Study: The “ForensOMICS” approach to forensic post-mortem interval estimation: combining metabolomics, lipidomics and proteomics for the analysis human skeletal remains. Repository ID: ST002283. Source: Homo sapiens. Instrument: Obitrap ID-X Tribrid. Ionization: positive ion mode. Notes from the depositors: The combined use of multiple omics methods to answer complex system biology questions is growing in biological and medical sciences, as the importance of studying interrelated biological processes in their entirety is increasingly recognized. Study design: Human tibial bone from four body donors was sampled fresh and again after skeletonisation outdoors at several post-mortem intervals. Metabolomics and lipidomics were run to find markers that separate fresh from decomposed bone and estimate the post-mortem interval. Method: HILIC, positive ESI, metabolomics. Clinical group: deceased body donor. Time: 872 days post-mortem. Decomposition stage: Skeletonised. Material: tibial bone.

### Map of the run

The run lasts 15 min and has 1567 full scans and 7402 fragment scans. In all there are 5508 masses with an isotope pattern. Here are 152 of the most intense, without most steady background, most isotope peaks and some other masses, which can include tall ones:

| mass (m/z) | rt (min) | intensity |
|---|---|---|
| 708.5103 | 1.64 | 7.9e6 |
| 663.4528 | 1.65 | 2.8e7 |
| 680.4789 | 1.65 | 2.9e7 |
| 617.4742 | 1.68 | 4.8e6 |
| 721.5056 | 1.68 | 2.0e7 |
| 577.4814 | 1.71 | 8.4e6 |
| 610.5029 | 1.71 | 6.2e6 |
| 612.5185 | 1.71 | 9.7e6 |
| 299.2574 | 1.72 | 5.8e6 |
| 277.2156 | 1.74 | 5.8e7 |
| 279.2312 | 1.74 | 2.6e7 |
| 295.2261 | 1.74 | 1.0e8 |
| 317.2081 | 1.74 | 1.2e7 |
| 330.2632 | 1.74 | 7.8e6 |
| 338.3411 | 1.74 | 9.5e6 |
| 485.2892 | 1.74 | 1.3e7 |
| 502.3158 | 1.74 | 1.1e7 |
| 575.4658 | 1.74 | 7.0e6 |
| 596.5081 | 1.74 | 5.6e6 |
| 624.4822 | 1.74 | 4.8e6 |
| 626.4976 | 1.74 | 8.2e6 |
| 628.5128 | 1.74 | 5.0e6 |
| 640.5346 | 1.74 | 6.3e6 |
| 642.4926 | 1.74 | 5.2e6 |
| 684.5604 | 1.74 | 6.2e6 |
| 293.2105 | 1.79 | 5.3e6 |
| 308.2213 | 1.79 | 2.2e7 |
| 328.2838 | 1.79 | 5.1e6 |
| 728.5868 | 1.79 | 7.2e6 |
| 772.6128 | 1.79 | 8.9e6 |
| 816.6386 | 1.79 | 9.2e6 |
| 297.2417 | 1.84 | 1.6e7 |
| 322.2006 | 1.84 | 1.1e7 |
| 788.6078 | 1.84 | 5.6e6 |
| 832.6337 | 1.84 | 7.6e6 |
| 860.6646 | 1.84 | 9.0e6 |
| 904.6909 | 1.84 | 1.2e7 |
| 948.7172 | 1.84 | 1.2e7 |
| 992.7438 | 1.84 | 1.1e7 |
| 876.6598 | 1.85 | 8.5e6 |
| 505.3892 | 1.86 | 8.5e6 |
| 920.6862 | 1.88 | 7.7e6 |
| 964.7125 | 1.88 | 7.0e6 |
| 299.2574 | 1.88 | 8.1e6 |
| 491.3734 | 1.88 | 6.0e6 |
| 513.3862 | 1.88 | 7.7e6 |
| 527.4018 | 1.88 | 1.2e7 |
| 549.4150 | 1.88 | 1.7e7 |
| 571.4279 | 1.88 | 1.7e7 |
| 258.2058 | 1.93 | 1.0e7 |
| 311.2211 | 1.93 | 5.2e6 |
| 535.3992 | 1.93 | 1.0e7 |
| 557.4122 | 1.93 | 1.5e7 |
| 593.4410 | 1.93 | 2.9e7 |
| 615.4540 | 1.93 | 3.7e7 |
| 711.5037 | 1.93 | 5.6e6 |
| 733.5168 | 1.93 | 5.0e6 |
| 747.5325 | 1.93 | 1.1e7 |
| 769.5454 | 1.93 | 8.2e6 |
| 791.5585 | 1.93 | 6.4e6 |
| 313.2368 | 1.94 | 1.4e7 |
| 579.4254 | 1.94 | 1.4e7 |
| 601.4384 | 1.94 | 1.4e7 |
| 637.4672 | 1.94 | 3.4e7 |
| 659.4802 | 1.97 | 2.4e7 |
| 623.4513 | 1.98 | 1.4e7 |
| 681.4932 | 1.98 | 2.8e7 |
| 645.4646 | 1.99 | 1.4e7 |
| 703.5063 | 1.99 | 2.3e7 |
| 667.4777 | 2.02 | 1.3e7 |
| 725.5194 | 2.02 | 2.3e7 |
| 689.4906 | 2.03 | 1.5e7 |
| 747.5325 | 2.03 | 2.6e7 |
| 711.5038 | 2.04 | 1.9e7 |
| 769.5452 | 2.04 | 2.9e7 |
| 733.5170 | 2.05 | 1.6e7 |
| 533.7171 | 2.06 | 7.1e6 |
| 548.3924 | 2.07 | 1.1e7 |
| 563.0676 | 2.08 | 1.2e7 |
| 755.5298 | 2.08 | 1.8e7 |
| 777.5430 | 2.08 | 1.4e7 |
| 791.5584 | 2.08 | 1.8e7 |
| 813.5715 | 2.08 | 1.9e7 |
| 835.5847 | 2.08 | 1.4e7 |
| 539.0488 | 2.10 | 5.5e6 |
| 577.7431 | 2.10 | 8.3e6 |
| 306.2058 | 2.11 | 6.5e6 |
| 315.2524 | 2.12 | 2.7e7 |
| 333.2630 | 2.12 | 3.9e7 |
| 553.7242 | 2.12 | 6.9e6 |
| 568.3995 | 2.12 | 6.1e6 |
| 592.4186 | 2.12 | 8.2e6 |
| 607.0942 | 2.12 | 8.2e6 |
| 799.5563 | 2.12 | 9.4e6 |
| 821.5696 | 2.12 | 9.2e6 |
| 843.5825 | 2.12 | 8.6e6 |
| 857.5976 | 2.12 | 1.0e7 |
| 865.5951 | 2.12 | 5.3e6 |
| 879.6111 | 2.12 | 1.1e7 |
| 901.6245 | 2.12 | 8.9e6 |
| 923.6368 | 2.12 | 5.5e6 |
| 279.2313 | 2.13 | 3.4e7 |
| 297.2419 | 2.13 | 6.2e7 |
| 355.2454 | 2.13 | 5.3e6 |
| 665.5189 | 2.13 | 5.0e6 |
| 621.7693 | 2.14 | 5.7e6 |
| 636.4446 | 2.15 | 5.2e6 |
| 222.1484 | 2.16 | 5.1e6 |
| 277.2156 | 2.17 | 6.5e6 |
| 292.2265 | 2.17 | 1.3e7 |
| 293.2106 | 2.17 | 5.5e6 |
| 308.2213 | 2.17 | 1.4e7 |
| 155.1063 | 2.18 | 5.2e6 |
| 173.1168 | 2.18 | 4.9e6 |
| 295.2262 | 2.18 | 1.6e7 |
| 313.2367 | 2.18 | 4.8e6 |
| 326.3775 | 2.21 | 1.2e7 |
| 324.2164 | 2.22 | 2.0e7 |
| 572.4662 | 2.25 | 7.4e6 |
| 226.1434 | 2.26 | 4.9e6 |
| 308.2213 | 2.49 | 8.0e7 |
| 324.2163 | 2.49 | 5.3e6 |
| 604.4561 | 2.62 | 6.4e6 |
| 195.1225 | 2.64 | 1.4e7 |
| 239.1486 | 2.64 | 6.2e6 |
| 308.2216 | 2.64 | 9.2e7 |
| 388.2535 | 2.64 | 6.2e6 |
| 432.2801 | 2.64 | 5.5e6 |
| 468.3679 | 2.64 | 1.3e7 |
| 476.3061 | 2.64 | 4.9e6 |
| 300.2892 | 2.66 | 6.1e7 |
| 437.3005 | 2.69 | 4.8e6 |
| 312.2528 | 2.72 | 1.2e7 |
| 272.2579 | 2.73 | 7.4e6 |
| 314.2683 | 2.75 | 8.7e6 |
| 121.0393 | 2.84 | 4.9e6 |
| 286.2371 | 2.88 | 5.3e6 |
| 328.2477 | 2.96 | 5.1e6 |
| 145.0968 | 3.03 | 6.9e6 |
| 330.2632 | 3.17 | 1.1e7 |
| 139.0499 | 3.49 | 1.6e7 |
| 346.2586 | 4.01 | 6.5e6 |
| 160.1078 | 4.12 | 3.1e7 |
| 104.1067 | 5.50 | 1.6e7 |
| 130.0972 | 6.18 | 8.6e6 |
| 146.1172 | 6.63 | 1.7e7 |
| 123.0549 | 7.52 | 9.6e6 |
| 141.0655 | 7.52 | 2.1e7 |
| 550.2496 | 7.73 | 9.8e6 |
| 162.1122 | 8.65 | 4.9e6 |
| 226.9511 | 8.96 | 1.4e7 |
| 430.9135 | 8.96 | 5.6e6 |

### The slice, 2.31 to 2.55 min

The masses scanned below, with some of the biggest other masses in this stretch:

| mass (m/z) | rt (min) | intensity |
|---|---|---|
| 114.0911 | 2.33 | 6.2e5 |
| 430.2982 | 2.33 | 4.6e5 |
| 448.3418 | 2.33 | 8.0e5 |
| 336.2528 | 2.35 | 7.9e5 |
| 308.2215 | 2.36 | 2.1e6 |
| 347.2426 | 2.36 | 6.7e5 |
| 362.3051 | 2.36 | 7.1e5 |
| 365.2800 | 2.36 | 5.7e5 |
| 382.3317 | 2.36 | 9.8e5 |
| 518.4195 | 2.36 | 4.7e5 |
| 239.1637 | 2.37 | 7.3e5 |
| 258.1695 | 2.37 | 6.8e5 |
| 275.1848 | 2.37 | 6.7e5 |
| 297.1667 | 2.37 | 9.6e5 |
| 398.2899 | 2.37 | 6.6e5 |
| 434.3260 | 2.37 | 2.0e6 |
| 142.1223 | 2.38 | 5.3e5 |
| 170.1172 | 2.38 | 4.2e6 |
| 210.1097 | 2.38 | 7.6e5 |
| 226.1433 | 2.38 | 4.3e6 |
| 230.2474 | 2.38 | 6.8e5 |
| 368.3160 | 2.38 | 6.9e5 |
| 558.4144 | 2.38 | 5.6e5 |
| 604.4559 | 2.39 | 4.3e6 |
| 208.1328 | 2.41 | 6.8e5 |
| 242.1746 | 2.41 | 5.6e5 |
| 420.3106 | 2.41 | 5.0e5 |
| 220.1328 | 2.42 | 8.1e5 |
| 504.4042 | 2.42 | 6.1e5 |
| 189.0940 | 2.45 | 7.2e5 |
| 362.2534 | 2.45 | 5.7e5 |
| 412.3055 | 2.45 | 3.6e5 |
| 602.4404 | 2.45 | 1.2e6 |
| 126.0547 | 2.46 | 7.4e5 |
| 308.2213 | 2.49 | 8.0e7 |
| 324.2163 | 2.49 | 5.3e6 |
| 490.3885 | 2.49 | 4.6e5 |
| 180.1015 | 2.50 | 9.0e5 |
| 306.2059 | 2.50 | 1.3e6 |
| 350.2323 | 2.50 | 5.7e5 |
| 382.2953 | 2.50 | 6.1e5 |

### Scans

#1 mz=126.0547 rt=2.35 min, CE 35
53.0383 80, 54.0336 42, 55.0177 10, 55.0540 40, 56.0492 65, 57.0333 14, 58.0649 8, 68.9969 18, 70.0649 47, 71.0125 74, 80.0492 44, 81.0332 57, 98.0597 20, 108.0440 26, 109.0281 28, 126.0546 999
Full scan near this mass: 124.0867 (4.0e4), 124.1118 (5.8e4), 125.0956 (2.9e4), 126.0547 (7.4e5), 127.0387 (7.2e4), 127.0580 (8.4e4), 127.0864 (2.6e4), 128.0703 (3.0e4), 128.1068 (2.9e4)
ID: Composition C6H8NO2+; not identified further. Estimated probability 1.00.
Peaks:
53.0383 C4H5+ (C2H3NO2 lost)
54.0336 C3H4N+ (C3H4O2 lost)
55.0177 C3H3O+ (C3H5NO lost)
55.0540 C4H7+ (C2HNO2 lost)
56.0492 C3H6N+ (C3H2O2 lost)
57.0333 C3H5O+ (C3H3NO lost)
68.9969 C3HO2+ (C3H7N lost)
70.0649 C4H8N+ (C2O2 lost)
71.0125 C3H3O2+ (C3H5N lost)
80.0492 C5H6N+ (CH2O2 lost)
81.0332 C5H5O+ (CH3NO lost)
98.0597 C5H8NO+ (CO lost)
108.0440 C6H6NO+ (H2O lost)
109.0281 C6H5O2+ (NH3 lost)
126.0546 C6H8NO2+ precursor

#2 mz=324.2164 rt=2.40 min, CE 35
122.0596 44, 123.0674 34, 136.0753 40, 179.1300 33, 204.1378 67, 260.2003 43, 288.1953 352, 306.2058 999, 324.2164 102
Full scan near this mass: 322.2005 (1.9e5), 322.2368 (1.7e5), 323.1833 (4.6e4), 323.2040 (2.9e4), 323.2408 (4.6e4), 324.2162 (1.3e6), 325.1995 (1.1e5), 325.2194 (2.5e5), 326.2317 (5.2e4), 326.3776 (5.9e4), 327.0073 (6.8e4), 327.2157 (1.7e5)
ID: Likely formula C18H29NO4 ([M+H]+, ion C18H30NO4+). Estimated probability 0.99.
Peaks:
122.0596 C7H8NO+
136.0753 C8H10NO+
204.1378 C13H18NO+
260.2003 C17H26NO+ (CH2O2 + H2O lost)
288.1953 C18H26NO2+ (2 H2O lost)
306.2058 C18H28NO3+ (H2O lost)
324.2164 C18H30NO4+ precursor

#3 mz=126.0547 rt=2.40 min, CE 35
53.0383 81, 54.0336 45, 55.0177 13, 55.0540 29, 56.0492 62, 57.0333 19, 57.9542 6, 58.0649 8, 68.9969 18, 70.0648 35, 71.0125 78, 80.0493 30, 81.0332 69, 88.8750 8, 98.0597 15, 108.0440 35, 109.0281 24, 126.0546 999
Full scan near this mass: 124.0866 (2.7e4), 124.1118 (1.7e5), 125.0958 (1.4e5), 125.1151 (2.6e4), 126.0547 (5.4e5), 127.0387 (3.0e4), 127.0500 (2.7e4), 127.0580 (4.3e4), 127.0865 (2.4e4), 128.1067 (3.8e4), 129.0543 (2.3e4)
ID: Composition C6H8NO2+; not identified further. Estimated probability 1.00.
Peaks:
53.0383 C4H5+ (C2H3NO2 lost)
54.0336 C3H4N+ (C3H4O2 lost)
55.0177 C3H3O+ (C3H5NO lost)
55.0540 C4H7+ (C2HNO2 lost)
56.0492 C3H6N+ (C3H2O2 lost)
57.0333 C3H5O+ (C3H3NO lost)
68.9969 C3HO2+ (C3H7N lost)
70.0648 C4H8N+ (C2O2 lost)
71.0125 C3H3O2+ (C3H5N lost)
80.0493 C5H6N+ (CH2O2 lost)
81.0332 C5H5O+ (CH3NO lost)
98.0597 C5H8NO+ (CO lost)
108.0440 C6H6NO+ (H2O lost)
109.0281 C6H5O2+ (NH3 lost)
126.0546 C6H8NO2+ precursor

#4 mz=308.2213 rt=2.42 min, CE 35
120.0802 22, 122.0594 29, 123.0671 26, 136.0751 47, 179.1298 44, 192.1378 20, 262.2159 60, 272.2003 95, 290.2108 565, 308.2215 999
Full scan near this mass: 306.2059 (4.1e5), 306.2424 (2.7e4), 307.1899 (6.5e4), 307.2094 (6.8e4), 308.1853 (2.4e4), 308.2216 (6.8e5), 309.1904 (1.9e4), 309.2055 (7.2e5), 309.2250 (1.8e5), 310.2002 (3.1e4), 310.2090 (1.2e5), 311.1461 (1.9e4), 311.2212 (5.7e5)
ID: Likely formula C18H29NO3 ([M+H]+, ion C18H30NO3+). Estimated probability 0.95.
Peaks:
122.0594 C7H8NO+
136.0751 C8H10NO+
262.2159 C17H28NO+ (CH2O2 lost)
272.2003 C18H26NO+ (2 H2O lost)
290.2108 C18H28NO2+ (H2O lost)
308.2215 C18H30NO3+ precursor

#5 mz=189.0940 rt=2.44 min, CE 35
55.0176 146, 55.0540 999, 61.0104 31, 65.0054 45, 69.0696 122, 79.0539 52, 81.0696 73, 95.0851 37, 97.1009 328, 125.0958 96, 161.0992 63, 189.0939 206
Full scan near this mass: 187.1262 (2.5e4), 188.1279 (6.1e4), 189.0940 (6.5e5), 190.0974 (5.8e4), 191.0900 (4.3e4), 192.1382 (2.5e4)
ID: Composition C9H17O2S+; not identified further. Estimated probability 0.94.
Peaks:
55.0176 C3H3O+
55.0540 C4H7+
65.0054 CH5OS+
69.0696 C5H9+
79.0539 C6H7+
81.0696 C6H9+
97.1009 C7H13+ (C2H4O2S lost)
125.0958 C8H13O+ (CH4OS lost)
161.0992 C8H17OS+ (CO lost)
189.0939 C9H17O2S+ precursor

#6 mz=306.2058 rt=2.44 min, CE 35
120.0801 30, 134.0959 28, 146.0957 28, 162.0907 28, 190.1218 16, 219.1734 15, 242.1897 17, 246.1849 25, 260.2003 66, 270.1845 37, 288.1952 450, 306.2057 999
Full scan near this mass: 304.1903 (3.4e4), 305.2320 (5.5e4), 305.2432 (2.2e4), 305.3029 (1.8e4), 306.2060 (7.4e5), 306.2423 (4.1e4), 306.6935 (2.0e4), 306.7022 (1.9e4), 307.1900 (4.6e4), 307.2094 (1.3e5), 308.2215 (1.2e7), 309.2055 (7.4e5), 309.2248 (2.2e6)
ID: Elutes with scan 2, and the two masses fit one molecule, C18H29NO4, as [M+H]+ there and [M+H-H2O]+ here. So this ion is probably C18H28NO3+.
Peaks:
120.0801 C8H10N+
134.0959 C9H12N+
146.0957 C10H12N+
162.0907 C10H12NO+
246.1849 C16H24NO+ (C2H4O2 lost)
260.2003 C17H26NO+ (CH2O2 lost)
270.1845 C18H24NO+ (2 H2O lost)
288.1952 C18H26NO2+ (H2O lost)
306.2057 C18H28NO3+ precursor

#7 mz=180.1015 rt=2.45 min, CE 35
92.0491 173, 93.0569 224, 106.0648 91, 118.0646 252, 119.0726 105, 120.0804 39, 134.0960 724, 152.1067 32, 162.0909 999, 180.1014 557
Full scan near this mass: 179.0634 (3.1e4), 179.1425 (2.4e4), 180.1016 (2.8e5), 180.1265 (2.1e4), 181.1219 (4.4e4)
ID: Likely formula C10H13NO2 ([M+H]+, ion C10H14NO2+). Estimated probability 0.99.
Candidates for C10H13NO2 [M+H]+, with the chance of each:
5-pyridin-3-ylpentanoic acid, O=C(O)CCCCc1cccnc1 45%
fusaric acid, CCCCc1ccc(C(=O)O)nc1 12%
not listed 43%
Peaks:
92.0491 C6H6N+ (C4H8O2 lost)
93.0569 C6H7N+•
106.0648 C7H8N+ (C3H6O2 lost)
118.0646 C8H8N+ (C2H6O2 lost)
119.0726 C8H9N+•
134.0960 C9H12N+ (CH2O2 lost)
162.0909 C10H12NO+ (H2O lost)
180.1014 C10H14NO2+ precursor

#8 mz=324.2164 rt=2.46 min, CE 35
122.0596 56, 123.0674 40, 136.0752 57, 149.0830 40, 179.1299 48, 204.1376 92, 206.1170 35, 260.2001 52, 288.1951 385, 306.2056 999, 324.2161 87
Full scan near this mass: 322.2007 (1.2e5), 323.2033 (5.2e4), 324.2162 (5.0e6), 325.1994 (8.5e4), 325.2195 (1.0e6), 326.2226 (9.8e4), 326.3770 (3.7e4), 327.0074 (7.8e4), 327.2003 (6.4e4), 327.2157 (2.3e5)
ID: Likely formula C18H29NO4 ([M+H]+, ion C18H30NO4+). Estimated probability 0.99.
Peaks:
122.0596 C7H8NO+
136.0752 C8H10NO+
204.1376 C13H18NO+
260.2001 C17H26NO+ (CH2O2 + H2O lost)
288.1951 C18H26NO2+ (2 H2O lost)
306.2056 C18H28NO3+ (H2O lost)
324.2161 C18H30NO4+ precursor

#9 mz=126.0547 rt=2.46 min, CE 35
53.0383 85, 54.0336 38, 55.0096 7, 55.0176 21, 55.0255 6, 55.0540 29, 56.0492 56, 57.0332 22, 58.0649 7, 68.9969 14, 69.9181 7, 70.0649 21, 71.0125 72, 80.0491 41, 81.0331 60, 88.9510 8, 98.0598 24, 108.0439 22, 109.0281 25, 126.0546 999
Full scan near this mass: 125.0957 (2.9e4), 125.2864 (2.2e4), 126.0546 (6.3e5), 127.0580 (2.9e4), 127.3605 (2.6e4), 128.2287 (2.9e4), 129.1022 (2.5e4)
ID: Likely formula C6H7NO2 ([M+H]+, ion C6H8NO2+). Estimated probability 0.99.
Candidates for C6H7NO2 [M+H]+, with the chance of each:
2-methyl-4H-1,4-oxazepin-5-one, CC1=CNC(=O)C=CO1 6%
Cc1occc(=O)c1N (in silico) 4%
Cc1c(N)occc1=O (in silico) 3%
not listed 87%
Peaks:
53.0383 C4H5+ (C2H3NO2 lost)
54.0336 C3H4N+ (C3H4O2 lost)
55.0176 C3H3O+ (C3H5NO lost)
55.0540 C4H7+ (C2HNO2 lost)
56.0492 C3H6N+ (C3H2O2 lost)
57.0332 C3H5O+ (C3H3NO lost)
68.9969 C3HO2+ (C3H7N lost)
70.0649 C4H8N+ (C2O2 lost)
71.0125 C3H3O2+ (C3H5N lost)
80.0491 C5H6N+ (CH2O2 lost)
81.0331 C5H5O+ (CH3NO lost)
98.0598 C5H8NO+ (CO lost)
108.0439 C6H6NO+ (H2O lost)
109.0281 C6H5O2+ (NH3 lost)
126.0546 C6H8NO2+ precursor

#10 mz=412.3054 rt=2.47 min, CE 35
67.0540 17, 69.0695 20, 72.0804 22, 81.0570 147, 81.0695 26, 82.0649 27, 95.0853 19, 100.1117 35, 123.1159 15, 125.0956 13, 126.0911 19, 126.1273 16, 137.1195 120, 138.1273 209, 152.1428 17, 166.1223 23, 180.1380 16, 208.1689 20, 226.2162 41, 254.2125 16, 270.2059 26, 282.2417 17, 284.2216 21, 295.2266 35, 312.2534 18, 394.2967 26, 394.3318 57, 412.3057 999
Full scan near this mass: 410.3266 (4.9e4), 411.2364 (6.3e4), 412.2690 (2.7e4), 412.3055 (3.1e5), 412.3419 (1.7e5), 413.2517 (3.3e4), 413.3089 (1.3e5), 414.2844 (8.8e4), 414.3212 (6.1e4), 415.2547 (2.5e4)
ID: Tentative composition C23H42NO5+. Estimated probability 0.68.
Candidates for C23H38O5 [M+NH4]+, with the chance of each:
Gemeprost, CCCCC(C)(C)C(O)C=CC1C(O)CC(=O)C1CCCCC=CC(=O)OC 10%
not listed 90%
Peaks:
67.0540 C5H7+
69.0695 C5H9+
72.0804 C4H10N+
81.0695 C6H9+
82.0649 C5H8N+
95.0853 C7H11+
100.1117 C6H14N+
123.1159 C9H15+
125.0956 C8H13O+
126.0911 C7H12NO+
126.1273 C8H16N+
138.1273 C9H16N+
152.1428 C10H18N+
166.1223 C10H16NO+
180.1380 C11H18NO+
208.1689 C13H22NO+
226.2162 C14H28NO+
270.2059 C15H28NO3+
282.2417 C17H32NO2+
284.2216 C16H30NO3+
295.2266 C18H31O3+
412.3057 C23H42NO5+ precursor

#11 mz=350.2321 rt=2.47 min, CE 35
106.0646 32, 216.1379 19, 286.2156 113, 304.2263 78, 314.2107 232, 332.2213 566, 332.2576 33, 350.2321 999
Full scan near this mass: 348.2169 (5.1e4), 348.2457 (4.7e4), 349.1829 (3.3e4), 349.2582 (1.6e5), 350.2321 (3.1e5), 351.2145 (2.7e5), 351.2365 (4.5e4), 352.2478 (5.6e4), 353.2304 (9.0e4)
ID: Composition C20H32NO4+; not identified further. Estimated probability 1.00.
Peaks:
106.0646 C7H8N+
286.2156 C19H28NO+ (CH2O2 + H2O lost)
304.2263 C19H30NO2+ (CH2O2 lost)
314.2107 C20H28NO2+ (2 H2O lost)
332.2213 C20H30NO3+ (H2O lost)
350.2321 C20H32NO4+ precursor

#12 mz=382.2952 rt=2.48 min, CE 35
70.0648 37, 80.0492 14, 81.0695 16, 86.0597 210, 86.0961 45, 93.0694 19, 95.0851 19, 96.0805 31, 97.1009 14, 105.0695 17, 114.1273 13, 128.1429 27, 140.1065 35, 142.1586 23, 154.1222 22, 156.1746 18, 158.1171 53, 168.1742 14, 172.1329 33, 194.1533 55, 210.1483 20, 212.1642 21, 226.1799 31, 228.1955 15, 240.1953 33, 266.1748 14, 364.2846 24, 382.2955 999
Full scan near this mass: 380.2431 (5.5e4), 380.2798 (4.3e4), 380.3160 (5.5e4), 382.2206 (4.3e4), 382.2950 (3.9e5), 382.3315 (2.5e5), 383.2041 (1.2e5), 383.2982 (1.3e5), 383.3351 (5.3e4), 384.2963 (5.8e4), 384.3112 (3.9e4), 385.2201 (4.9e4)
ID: Tentative composition C22H40NO4+. May be an in-source fragment. Estimated probability 0.72.
Peaks:
70.0648 C4H8N+
80.0492 C5H6N+
81.0695 C6H9+
86.0597 C4H8NO+
86.0961 C5H12N+
93.0694 C7H9+
95.0851 C7H11+
96.0805 C6H10N+
97.1009 C7H13+
105.0695 C8H9+
114.1273 C7H16N+
128.1429 C8H18N+
140.1065 C8H14NO+
142.1586 C9H20N+
154.1222 C9H16NO+
156.1746 C10H22N+
158.1171 C8H16NO2+
168.1742 C11H22N+
172.1329 C9H18NO2+
194.1533 C12H20NO+
210.1483 C12H20NO2+
212.1642 C12H22NO2+
226.1799 C13H24NO2+
228.1955 C13H26NO2+
240.1953 C14H26NO2+
266.1748 C15H24NO3+
382.2955 C22H40NO4+ precursor

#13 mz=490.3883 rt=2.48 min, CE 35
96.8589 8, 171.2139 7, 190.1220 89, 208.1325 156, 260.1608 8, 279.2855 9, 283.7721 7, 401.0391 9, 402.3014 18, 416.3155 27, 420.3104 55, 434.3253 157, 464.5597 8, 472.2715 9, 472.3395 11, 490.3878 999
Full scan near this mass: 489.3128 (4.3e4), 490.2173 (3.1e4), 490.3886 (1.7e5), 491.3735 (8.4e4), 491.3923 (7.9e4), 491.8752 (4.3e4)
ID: Tentative composition C30H52NO4+. Estimated probability 0.72.
Peaks:
190.1220 C12H16NO+
208.1325 C12H18NO2+
416.3155 C26H42NO3+ (C4H10O lost)
420.3104 C25H42NO4+ (C5H10 lost)
434.3253 C26H44NO4+ (C4H8 lost)
490.3878 C30H52NO4+ precursor

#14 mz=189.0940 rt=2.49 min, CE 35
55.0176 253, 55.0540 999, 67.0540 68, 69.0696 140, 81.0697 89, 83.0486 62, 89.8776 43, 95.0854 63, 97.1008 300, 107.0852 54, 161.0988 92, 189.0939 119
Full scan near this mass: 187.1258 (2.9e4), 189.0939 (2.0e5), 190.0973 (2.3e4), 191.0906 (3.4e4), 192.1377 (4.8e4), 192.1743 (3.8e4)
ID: Composition C9H17O2S+; not identified further. Estimated probability 0.94.
Peaks:
55.0176 C3H3O+
55.0540 C4H7+
67.0540 C5H7+
69.0696 C5H9+
81.0697 C6H9+
83.0486 C5H7O+
95.0854 C7H11+ (C2H6O2S lost)
97.1008 C7H13+ (C2H4O2S lost)
107.0852 C8H11+
161.0988 C8H17OS+ (CO lost)
189.0939 C9H17O2S+ precursor

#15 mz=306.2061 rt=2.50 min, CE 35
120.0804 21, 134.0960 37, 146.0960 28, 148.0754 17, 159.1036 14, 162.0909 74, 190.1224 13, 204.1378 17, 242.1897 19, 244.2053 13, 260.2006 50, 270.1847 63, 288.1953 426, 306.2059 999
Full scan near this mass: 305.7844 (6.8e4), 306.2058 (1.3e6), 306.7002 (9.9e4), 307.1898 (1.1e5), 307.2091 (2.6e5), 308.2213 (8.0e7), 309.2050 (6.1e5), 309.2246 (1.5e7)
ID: Comes out with scan 2, and together they fit one molecule, C18H29NO4, as [M+H]+ there and [M+H-H2O]+ here. The ion is then C18H28NO3+.
Peaks:
120.0804 C8H10N+
134.0960 C9H12N+
146.0960 C10H12N+
162.0909 C10H12NO+
204.1378 C13H18NO+
242.1897 C17H24N+ (CH2O2 + H2O lost)
260.2006 C17H26NO+ (CH2O2 lost)
270.1847 C18H24NO+ (2 H2O lost)
288.1953 C18H26NO2+ (H2O lost)
306.2059 C18H28NO3+ precursor

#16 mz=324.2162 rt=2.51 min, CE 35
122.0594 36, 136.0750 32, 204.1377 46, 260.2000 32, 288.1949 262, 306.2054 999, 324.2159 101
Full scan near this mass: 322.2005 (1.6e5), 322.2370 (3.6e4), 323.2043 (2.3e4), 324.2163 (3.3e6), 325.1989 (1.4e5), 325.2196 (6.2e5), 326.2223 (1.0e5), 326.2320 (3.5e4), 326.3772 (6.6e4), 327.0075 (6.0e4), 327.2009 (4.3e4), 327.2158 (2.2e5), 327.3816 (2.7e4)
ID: Likely formula C18H29NO4 ([M+H]+, ion C18H30NO4+). Estimated probability 0.99.
Peaks:
204.1377 C13H18NO+
288.1949 C18H26NO2+ (2 H2O lost)
306.2054 C18H28NO3+ (H2O lost)
324.2159 C18H30NO4+ precursor

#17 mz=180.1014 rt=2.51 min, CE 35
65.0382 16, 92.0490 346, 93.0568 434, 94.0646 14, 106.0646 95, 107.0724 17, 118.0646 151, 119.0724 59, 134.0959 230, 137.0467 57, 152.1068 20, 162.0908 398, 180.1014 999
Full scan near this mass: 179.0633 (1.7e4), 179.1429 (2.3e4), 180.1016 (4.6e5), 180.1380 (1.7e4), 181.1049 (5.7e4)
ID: Likely formula C10H13NO2 ([M+H]+, ion C10H14NO2+). Estimated probability 0.99. Class: Pyridines and derivatives.
Candidates for C10H13NO2 [M+H]+, with the chance of each:
5-pyridin-3-ylpentanoic acid, O=C(O)CCCCc1cccnc1 45%
fusaric acid, CCCCc1ccc(C(=O)O)nc1 12%
not listed 43%
Peaks:
92.0490 C6H6N+ (C4H8O2 lost)
93.0568 C6H7N+•
106.0646 C7H8N+ (C3H6O2 lost)
118.0646 C8H8N+ (C2H6O2 lost)
119.0724 C8H9N+•
134.0959 C9H12N+ (CH2O2 lost)
137.0467 C7H7NO2+•
152.1068 C9H14NO+ (CO lost)
162.0908 C10H12NO+ (H2O lost)
180.1014 C10H14NO2+ precursor

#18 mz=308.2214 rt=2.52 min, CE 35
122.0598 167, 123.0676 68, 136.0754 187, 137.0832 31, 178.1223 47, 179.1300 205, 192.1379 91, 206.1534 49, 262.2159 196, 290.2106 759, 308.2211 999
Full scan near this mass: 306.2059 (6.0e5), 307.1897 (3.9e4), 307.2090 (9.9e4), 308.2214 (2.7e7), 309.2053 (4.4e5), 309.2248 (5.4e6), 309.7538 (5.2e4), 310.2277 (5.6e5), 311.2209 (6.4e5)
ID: Composition C18H30NO3+; not identified further. Estimated probability 1.00.
Peaks:
122.0598 C7H8NO+
136.0754 C8H10NO+
178.1223 C11H16NO+
179.1300 C11H17NO+•
192.1379 C12H18NO+
206.1534 C13H20NO+
262.2159 C17H28NO+ (CH2O2 lost)
290.2106 C18H28NO2+ (H2O lost)
308.2211 C18H30NO3+ precursor

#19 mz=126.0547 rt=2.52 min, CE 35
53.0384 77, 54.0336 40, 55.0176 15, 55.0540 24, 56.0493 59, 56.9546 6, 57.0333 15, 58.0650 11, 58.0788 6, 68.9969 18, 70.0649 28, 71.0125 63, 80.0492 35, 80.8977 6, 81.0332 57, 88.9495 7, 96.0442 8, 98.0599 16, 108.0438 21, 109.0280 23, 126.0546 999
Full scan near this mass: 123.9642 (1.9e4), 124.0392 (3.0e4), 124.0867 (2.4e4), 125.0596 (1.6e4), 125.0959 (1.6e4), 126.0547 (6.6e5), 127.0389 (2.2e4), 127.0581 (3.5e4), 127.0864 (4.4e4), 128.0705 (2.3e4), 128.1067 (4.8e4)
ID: Likely formula C6H7NO2 ([M+H]+, ion C6H8NO2+). Estimated probability 0.99.
Candidates for C6H7NO2 [M+H]+, with the chance of each:
2-methyl-4H-1,4-oxazepin-5-one, CC1=CNC(=O)C=CO1 6%
Cc1occc(=O)c1N (in silico) 4%
Cc1c(N)occc1=O (in silico) 3%
not listed 87%
Peaks:
53.0384 C4H5+ (C2H3NO2 lost)
54.0336 C3H4N+ (C3H4O2 lost)
55.0176 C3H3O+ (C3H5NO lost)
55.0540 C4H7+ (C2HNO2 lost)
56.0493 C3H6N+ (C3H2O2 lost)
57.0333 C3H5O+ (C3H3NO lost)
68.9969 C3HO2+ (C3H7N lost)
70.0649 C4H8N+ (C2O2 lost)
71.0125 C3H3O2+ (C3H5N lost)
80.0492 C5H6N+ (CH2O2 lost)
81.0332 C5H5O+ (CH3NO lost)
96.0442 C5H6NO+ (CH2O lost)
98.0599 C5H8NO+ (CO lost)
108.0438 C6H6NO+ (H2O lost)
109.0280 C6H5O2+ (NH3 lost)
126.0546 C6H8NO2+ precursor

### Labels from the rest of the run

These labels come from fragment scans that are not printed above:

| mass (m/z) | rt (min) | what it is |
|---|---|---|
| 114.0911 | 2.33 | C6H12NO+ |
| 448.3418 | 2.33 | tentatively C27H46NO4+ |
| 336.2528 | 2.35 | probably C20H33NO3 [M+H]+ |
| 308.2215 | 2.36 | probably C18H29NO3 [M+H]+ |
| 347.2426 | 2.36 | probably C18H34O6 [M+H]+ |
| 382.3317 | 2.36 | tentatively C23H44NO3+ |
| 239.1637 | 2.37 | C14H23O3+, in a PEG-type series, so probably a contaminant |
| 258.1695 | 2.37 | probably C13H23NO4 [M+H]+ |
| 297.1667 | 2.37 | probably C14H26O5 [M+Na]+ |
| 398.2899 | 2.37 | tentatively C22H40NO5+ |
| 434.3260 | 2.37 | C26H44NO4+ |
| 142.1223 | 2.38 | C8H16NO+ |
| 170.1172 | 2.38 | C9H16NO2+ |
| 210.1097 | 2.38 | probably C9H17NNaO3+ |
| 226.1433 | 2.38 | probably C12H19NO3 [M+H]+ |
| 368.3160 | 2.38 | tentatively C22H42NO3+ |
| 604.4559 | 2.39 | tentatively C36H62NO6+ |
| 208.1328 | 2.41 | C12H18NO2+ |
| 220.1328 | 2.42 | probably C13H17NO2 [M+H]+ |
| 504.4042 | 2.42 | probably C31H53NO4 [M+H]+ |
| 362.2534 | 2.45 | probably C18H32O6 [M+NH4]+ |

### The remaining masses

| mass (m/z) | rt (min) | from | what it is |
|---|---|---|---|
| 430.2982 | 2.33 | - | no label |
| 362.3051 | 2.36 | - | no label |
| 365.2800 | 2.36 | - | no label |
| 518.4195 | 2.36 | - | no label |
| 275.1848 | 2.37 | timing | probably [M+H]+ of the molecule that gives 297.1667 (C14H26O5) |
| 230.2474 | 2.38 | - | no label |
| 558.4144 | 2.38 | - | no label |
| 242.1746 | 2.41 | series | likely a PEG-type polymer or detergent, in a series with steps of C2H4O |
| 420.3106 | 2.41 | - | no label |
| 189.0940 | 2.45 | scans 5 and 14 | C9H17O2S+ |
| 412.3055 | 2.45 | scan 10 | tentatively C23H42NO5+ |
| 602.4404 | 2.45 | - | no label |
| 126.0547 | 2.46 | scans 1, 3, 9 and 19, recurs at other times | probably C6H7NO2 [M+H]+ (perhaps background, or a peak's tail) |
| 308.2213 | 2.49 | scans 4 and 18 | probably C18H29NO3 [M+H]+ |
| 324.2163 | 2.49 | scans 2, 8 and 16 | probably C18H29NO4 [M+H]+, in a PEG-type series, so probably a contaminant |
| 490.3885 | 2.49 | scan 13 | tentatively C30H52NO4+ |
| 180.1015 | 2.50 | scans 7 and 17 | probably C10H13NO2 [M+H]+ |
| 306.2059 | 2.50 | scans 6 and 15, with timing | probably [M+H-H2O]+ of the molecule that gives 324.2163 (C18H29NO4), in a PEG-type series, so probably a contaminant |
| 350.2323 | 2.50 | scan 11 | C20H32NO4+ |
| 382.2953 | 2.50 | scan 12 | tentatively C22H40NO4+, in a PEG-type series, so probably a contaminant |

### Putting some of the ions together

- At 2.37 min, 2 masses probably come from one molecule, C14H26O5: 297.1667 [M+Na]+ and 275.1848 [M+H]+.
- At 2.49 min, 2 masses probably come from one molecule, C18H29NO4, in a PEG-type series, so probably a contaminant: 324.2163 [M+H]+ and 306.2059 [M+H-H2O]+.